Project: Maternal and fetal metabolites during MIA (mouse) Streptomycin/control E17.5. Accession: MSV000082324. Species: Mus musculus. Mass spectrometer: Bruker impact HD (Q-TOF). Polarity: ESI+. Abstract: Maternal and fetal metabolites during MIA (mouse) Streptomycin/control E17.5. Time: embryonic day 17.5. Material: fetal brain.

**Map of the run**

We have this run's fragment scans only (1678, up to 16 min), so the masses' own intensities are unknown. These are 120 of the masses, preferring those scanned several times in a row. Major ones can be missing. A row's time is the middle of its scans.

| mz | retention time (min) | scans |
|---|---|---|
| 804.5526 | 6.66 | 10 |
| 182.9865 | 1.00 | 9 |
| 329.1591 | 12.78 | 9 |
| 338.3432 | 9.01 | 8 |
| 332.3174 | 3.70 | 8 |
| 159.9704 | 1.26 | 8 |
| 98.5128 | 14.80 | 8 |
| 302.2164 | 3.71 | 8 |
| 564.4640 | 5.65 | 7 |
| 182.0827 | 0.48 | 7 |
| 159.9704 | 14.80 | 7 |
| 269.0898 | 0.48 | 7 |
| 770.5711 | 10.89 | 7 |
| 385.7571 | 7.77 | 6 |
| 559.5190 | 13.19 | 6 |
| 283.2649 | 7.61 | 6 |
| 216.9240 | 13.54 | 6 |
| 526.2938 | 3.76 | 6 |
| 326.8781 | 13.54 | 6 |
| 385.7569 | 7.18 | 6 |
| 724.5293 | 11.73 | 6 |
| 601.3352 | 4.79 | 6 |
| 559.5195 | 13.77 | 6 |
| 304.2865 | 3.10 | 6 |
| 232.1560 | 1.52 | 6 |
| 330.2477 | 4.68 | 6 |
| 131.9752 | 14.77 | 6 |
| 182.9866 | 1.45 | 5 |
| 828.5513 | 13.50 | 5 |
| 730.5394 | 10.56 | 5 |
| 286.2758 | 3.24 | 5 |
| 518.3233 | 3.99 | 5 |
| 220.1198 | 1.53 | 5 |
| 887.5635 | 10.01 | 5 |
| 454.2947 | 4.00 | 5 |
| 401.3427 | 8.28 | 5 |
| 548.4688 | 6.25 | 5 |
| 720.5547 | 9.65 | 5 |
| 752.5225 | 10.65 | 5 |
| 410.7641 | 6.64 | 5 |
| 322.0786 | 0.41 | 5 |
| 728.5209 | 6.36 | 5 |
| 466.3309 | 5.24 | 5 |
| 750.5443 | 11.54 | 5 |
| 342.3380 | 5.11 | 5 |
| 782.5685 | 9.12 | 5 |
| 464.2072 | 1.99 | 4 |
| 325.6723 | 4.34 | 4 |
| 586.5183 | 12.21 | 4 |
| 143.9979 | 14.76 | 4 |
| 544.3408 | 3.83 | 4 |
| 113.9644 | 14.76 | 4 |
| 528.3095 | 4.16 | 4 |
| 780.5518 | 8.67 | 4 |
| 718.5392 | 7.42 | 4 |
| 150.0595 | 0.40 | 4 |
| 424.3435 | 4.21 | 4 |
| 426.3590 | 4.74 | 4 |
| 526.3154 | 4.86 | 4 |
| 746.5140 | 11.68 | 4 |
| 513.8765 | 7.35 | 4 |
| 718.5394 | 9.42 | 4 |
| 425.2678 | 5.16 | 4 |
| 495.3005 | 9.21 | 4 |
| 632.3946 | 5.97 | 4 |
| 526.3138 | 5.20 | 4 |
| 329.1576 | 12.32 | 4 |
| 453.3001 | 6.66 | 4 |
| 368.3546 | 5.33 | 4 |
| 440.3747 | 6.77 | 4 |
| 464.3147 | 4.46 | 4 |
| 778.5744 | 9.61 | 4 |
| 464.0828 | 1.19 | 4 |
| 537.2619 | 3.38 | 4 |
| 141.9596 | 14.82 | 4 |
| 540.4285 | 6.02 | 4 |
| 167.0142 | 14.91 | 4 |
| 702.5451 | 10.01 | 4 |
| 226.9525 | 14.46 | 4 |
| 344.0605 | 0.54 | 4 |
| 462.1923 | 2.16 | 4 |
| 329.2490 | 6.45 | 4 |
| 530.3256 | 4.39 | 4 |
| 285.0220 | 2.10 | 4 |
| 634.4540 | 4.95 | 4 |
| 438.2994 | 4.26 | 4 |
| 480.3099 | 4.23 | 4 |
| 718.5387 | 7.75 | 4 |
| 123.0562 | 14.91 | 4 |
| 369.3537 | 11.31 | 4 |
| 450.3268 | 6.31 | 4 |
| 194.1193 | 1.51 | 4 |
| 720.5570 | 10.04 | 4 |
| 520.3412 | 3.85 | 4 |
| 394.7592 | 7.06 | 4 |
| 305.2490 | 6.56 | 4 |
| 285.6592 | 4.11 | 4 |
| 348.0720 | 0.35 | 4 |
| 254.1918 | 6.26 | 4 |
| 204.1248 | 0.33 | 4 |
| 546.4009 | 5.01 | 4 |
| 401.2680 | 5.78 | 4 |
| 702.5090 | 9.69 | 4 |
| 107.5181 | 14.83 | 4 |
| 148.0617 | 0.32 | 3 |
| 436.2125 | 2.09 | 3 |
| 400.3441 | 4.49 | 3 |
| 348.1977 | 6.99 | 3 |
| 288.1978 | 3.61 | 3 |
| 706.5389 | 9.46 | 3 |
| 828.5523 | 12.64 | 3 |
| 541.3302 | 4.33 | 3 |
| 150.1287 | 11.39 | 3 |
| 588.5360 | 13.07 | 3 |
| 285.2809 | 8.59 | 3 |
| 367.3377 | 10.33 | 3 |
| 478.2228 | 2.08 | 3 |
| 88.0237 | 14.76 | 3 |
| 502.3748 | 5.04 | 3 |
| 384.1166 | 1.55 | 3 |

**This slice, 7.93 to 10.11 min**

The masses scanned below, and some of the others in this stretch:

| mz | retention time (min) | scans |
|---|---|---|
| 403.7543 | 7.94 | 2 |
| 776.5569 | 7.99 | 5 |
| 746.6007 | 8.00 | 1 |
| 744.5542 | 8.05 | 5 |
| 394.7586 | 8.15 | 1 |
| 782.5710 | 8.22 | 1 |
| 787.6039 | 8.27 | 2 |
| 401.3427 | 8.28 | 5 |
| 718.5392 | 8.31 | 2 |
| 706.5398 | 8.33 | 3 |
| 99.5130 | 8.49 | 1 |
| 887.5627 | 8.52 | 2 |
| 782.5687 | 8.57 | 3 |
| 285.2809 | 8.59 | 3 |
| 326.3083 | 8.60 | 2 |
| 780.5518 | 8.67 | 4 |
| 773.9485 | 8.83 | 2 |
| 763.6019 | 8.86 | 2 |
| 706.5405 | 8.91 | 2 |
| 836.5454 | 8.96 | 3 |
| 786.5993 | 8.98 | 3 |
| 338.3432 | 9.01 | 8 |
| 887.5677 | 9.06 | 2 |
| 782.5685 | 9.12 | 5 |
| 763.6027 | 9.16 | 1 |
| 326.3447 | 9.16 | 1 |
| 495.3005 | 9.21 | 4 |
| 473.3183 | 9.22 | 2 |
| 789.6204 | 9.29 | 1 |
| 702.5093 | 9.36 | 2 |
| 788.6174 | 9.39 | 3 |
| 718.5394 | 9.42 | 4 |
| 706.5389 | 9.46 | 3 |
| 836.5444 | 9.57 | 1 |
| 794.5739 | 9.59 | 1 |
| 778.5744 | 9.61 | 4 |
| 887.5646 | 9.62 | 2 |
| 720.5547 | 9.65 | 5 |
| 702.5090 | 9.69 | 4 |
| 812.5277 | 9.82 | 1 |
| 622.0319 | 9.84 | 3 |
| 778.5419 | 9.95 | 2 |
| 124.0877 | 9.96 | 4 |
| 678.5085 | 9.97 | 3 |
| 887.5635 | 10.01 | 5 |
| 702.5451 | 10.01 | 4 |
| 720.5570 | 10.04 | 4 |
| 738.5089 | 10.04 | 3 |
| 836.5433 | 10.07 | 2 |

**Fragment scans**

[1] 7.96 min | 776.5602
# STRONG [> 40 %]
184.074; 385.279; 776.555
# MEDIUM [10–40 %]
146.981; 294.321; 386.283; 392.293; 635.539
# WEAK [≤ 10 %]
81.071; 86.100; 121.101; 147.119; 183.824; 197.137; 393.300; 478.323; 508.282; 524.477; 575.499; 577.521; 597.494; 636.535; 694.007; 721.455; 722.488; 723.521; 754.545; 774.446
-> Tentative composition C45H79NO7P+. Estimated probability 0.81. Class: Glycerophospholipids.
Peak formulas, by exact mass: 81.071 = C6H9+; 121.101 = C9H13+; 147.119 = C11H15+; 184.074 = C5H15NO4P+; 393.300 = C24H41O4+; 508.282 = C27H43NO6P+; 723.521 = C45H72O5P+; 776.555 = C45H79NO7P+ (precursor)

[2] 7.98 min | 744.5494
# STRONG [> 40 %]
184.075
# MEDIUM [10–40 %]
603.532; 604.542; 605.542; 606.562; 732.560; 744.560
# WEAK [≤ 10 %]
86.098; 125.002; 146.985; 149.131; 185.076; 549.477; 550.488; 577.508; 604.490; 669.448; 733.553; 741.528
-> Tentative composition C41H79NO8P+. Estimated probability 0.75. Class: Glycerophospholipids.
Peak formulas, by exact mass: 86.098 = C5H12N+; 125.002 = C2H6O4P+; 146.985 = C4H4O4P+; 550.488 = C34H64NO4+; 604.490 = C37H66NO5+; 604.542 = C35H75NO4P+; 744.560 = C41H79NO8P+ (precursor)

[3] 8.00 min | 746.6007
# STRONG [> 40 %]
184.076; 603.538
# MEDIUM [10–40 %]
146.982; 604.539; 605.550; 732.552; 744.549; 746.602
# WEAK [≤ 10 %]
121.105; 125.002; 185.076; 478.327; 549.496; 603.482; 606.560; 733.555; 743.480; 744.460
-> A weak lead: PC O-34:1, C42H84NO7P, [M+H]+. Estimated probability 0.58.
Peak formulas, by exact mass: 125.002 = C2H6O4P+; 478.327 = C24H49NO6P+; 549.496 = C35H65O4+; 603.482 = C34H68O6P+; 603.538 = C39H71O4+; 606.560 = C35H77NO4P+; 746.602 = C42H85NO7P+ (precursor)

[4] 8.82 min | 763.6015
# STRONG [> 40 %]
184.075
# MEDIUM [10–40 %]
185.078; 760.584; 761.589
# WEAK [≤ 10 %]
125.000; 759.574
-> Formula: undetermined. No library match. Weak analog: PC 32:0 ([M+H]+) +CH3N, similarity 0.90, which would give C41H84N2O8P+.

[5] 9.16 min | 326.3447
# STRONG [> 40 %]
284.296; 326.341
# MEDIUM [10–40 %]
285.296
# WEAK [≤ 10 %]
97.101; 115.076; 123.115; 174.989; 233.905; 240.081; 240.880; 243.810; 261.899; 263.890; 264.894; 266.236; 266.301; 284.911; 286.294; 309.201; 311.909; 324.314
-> Mass differences fit C3H6 to 284.296. Fragments with one fitting formula: 97.101 C7H13+. Formula: undetermined. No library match.

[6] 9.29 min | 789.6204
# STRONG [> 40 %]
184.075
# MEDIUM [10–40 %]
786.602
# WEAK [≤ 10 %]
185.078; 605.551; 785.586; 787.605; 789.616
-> Likely the lipid PC 36:1 (C44H86NO8P, [M+H]+). What was isolated is the M+1 isotope of that ion. Estimated probability 0.75.

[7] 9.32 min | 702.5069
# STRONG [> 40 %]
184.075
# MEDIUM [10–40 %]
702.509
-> Level 3: PC 30:2 | C38H72NO8P | [M+H]+.

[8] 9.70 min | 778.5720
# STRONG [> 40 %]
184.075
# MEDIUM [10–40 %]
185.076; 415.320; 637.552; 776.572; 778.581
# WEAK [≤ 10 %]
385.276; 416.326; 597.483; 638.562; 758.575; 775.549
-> The ion is C45H81NO7P+. Estimated probability 0.96. Class: Glycerophospholipids.
Peak formulas, by exact mass: 415.320 = C27H43O3+; 778.581 = C45H81NO7P+ (precursor)

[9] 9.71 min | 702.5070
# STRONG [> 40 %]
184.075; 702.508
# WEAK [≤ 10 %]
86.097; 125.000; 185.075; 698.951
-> Fragments are those of a phosphatidylcholine. Mass fits PC 30:2, C38H72NO8P, as [M+H]+.
Peak formulas, by exact mass: 86.097 = C5H12N+; 125.000 = C2H6O4P+; 702.508 = C38H73NO8P+ (precursor)

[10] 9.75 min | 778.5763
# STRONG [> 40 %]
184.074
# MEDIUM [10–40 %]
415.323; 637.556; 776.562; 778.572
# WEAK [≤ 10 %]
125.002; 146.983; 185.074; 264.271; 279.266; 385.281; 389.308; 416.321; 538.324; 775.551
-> Tentative composition C45H81NO7P+. Estimated probability 0.69.
Peak formulas, by exact mass: 125.002 = C2H6O4P+; 146.983 = C4H4O4P+; 184.074 = C5H15NO4P+; 264.271 = C18H34N+; 389.308 = C25H41O3+; 415.323 = C27H43O3+; 416.321 = C26H42NO3+; 778.572 = C45H81NO7P+ (precursor)

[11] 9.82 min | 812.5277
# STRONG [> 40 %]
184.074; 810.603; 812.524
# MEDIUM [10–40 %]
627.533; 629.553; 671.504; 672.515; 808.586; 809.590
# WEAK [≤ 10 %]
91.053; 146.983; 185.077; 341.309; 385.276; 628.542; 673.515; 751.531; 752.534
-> The ion is C47H75NO8P+. Estimated probability 0.96. Class: Glycerophospholipids.
Peak formulas, by exact mass: 91.053 = C7H7+; 184.074 = C5H15NO4P+; 341.309 = C21H41O3+; 628.542 = C44H70NO+; 672.515 = C41H71NO4P+; 812.524 = C47H75NO8P+ (precursor)

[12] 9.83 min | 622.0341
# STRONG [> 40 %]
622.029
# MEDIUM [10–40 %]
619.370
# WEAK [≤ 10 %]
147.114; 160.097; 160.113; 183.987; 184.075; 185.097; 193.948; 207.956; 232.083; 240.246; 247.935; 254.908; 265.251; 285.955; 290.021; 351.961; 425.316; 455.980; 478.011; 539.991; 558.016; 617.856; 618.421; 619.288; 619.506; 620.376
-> Mass differences fit CH2O2 + H2O to 558.016. Formula: undetermined. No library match.

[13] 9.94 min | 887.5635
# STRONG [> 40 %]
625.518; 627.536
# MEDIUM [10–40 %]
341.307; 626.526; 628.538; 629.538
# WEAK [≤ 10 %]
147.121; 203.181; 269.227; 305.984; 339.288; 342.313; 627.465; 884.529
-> A weak lead: PI 38:4, C47H83O13P, [M+H]+. Estimated probability 0.51.
Peak formulas, by exact mass: 203.181 = C15H23+; 269.227 = C20H29+; 339.288 = C21H39O3+; 341.307 = C21H41O3+

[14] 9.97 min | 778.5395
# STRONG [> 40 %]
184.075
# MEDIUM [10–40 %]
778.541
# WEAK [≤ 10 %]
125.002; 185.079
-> Fragments are those of a phosphatidylcholine. Mass fits PC 36:6, C44H76NO8P, as [M+H]+.
Peak formulas, by exact mass: 125.002 = C2H6O4P+; 778.541 = C44H77NO8P+ (precursor)

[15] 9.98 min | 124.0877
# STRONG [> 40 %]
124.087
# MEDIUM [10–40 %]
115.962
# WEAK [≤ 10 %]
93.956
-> The ion is C6H10N3+. A better scan would help confirm this.

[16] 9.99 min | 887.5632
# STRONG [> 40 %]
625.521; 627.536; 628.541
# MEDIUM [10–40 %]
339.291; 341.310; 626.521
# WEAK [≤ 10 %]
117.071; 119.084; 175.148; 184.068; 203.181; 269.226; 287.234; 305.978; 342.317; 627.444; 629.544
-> A weak lead: PI 38:4, C47H83O13P, [M+H]+. Estimated probability 0.51.
Peak formulas, by exact mass: 117.071 = C9H9+; 119.084 = C9H11+; 175.148 = C13H19+; 203.181 = C15H23+; 269.226 = C20H29+; 339.291 = C21H39O3+; 341.310 = C21H41O3+

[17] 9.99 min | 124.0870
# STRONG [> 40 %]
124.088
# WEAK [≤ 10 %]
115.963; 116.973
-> Tentative composition C6H10N3+.

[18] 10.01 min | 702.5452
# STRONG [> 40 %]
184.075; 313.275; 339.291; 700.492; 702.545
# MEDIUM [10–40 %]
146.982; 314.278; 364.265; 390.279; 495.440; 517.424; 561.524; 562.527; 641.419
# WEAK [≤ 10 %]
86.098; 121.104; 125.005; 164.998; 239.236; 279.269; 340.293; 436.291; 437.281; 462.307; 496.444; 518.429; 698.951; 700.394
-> The ion is C39H77NO7P+. Estimated probability 0.96. Class: Glycerophospholipids.
Peak formulas, by exact mass: 86.098 = C5H12N+; 239.236 = C16H31O+; 279.269 = C19H35O+; 313.275 = C19H37O3+; 339.291 = C21H39O3+; 390.279 = C20H41NO4P+; 561.524 = C37H69O3+; 702.545 = C39H77NO7P+ (precursor)

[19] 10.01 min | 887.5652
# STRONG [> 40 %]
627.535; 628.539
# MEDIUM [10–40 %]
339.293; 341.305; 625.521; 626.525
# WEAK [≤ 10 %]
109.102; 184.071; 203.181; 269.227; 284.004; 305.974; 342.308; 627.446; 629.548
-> A weak lead: PI 38:4, C47H83O13P, [M+H]+. Estimated probability 0.51.
Peak formulas, by exact mass: 109.102 = C8H13+; 203.181 = C15H23+; 269.227 = C20H29+; 339.293 = C21H39O3+; 341.305 = C21H41O3+

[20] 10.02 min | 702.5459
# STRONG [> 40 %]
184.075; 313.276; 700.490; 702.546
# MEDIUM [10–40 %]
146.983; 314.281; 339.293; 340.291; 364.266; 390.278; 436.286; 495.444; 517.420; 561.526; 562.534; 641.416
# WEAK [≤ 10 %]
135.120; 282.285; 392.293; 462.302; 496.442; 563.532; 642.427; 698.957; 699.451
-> The ion is C39H77NO7P+. Estimated probability 0.96. Class: Glycerophospholipids.
Peak formulas, by exact mass: 146.983 = C4H4O4P+; 313.276 = C19H37O3+; 339.293 = C21H39O3+; 390.278 = C20H41NO4P+; 392.293 = C20H43NO4P+; 436.286 = C21H43NO6P+; 462.302 = C23H45NO6P+; 495.444 = C31H59O4+; 496.442 = C30H58NO4+; 561.526 = C37H69O3+; 562.534 = C33H73NO3P+; 702.546 = C39H77NO7P+ (precursor)

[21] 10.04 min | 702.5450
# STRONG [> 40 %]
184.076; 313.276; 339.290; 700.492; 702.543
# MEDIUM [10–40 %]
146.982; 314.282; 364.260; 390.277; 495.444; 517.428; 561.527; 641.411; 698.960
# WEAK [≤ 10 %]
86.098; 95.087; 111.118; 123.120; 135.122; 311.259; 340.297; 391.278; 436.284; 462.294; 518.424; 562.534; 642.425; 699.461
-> The ion is C39H77NO7P+. Estimated probability 0.96. Class: Glycerophospholipids.
Peak formulas, by exact mass: 86.098 = C5H12N+; 95.087 = C7H11+; 111.118 = C8H15+; 311.259 = C19H35O3+; 313.276 = C19H37O3+; 339.290 = C21H39O3+; 364.260 = C18H39NO4P+; 390.277 = C20H41NO4P+; 436.284 = C21H43NO6P+; 495.444 = C31H59O4+; 561.527 = C37H69O3+; 562.534 = C33H73NO3P+; 702.543 = C39H77NO7P+ (precursor)

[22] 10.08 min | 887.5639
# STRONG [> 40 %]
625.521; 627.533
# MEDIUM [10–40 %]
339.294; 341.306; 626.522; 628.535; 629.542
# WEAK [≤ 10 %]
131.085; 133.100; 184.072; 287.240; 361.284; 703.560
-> A weak lead: PI 38:4, C47H83O13P, [M+H]+. Estimated probability 0.51.
Peak formulas, by exact mass: 131.085 = C10H11+; 287.240 = C20H31O+; 339.294 = C21H39O3+; 341.306 = C21H41O3+

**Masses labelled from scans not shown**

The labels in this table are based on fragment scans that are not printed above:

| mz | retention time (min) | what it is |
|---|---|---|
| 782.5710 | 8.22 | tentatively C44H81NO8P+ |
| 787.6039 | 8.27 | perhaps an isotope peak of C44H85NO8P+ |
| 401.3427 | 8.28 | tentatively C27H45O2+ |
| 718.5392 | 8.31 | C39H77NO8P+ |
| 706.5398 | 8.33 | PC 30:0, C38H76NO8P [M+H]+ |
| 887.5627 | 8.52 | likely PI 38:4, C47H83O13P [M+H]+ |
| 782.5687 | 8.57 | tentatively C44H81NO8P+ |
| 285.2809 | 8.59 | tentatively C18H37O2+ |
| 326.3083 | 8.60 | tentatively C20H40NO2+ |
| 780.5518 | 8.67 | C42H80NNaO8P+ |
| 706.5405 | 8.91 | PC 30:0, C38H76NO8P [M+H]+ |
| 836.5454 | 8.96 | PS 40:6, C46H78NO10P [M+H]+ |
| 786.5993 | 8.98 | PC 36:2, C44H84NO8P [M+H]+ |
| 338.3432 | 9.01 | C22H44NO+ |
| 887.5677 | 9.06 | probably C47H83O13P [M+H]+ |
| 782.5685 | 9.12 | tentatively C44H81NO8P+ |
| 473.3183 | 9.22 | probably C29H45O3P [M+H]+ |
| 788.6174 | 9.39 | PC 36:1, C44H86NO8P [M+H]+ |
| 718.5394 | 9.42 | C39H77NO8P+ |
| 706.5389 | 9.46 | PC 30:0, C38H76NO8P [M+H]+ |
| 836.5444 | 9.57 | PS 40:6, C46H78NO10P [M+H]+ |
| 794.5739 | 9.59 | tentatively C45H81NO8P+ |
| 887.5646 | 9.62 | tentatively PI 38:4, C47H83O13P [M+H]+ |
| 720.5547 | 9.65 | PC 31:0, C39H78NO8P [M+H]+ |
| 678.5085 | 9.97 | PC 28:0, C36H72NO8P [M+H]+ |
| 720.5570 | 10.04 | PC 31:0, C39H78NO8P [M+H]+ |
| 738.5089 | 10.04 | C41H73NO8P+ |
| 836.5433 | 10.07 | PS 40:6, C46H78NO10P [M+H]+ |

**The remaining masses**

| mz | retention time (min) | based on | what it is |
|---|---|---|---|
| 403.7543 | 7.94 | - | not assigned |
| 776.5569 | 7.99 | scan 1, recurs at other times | tentatively C45H79NO7P+ (perhaps background, or a peak's tail) |
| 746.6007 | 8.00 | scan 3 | tentatively PC O-34:1, C42H84NO7P [M+H]+ |
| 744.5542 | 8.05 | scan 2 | tentatively C41H79NO8P+ |
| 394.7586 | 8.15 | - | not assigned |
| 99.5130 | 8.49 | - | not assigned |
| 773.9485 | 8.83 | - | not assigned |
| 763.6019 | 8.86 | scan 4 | not assigned |
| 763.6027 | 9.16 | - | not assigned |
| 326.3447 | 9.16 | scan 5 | not assigned |
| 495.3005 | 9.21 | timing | probably [M+Na]+ of the molecule that gives 473.3183 (C29H45O3P) |
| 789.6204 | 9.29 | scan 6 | perhaps an isotope peak of C44H87NO8P+ |
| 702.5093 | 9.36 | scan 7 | PC 30:2, C38H72NO8P [M+H]+ |
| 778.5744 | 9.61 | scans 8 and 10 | C45H81NO7P+ |
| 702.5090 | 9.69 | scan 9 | PC 30:2, C38H72NO8P [M+H]+ |
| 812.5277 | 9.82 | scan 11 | C47H75NO8P+ |
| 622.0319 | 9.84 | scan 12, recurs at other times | not assigned (perhaps background, or a peak's tail) |
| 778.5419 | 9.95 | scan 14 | PC 36:6, C44H76NO8P [M+H]+ |
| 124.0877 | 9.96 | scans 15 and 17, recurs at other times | probably C6H10N3+ (perhaps background, or a peak's tail) |
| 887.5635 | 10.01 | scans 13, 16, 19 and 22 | tentatively PI 38:4, C47H83O13P [M+H]+ |
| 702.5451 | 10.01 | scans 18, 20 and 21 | C39H77NO7P+ |

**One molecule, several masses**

- At 9.22 min, 2 masses probably come from one molecule, C29H45O3P: 473.3183 [M+H]+ and 495.3005 [M+Na]+.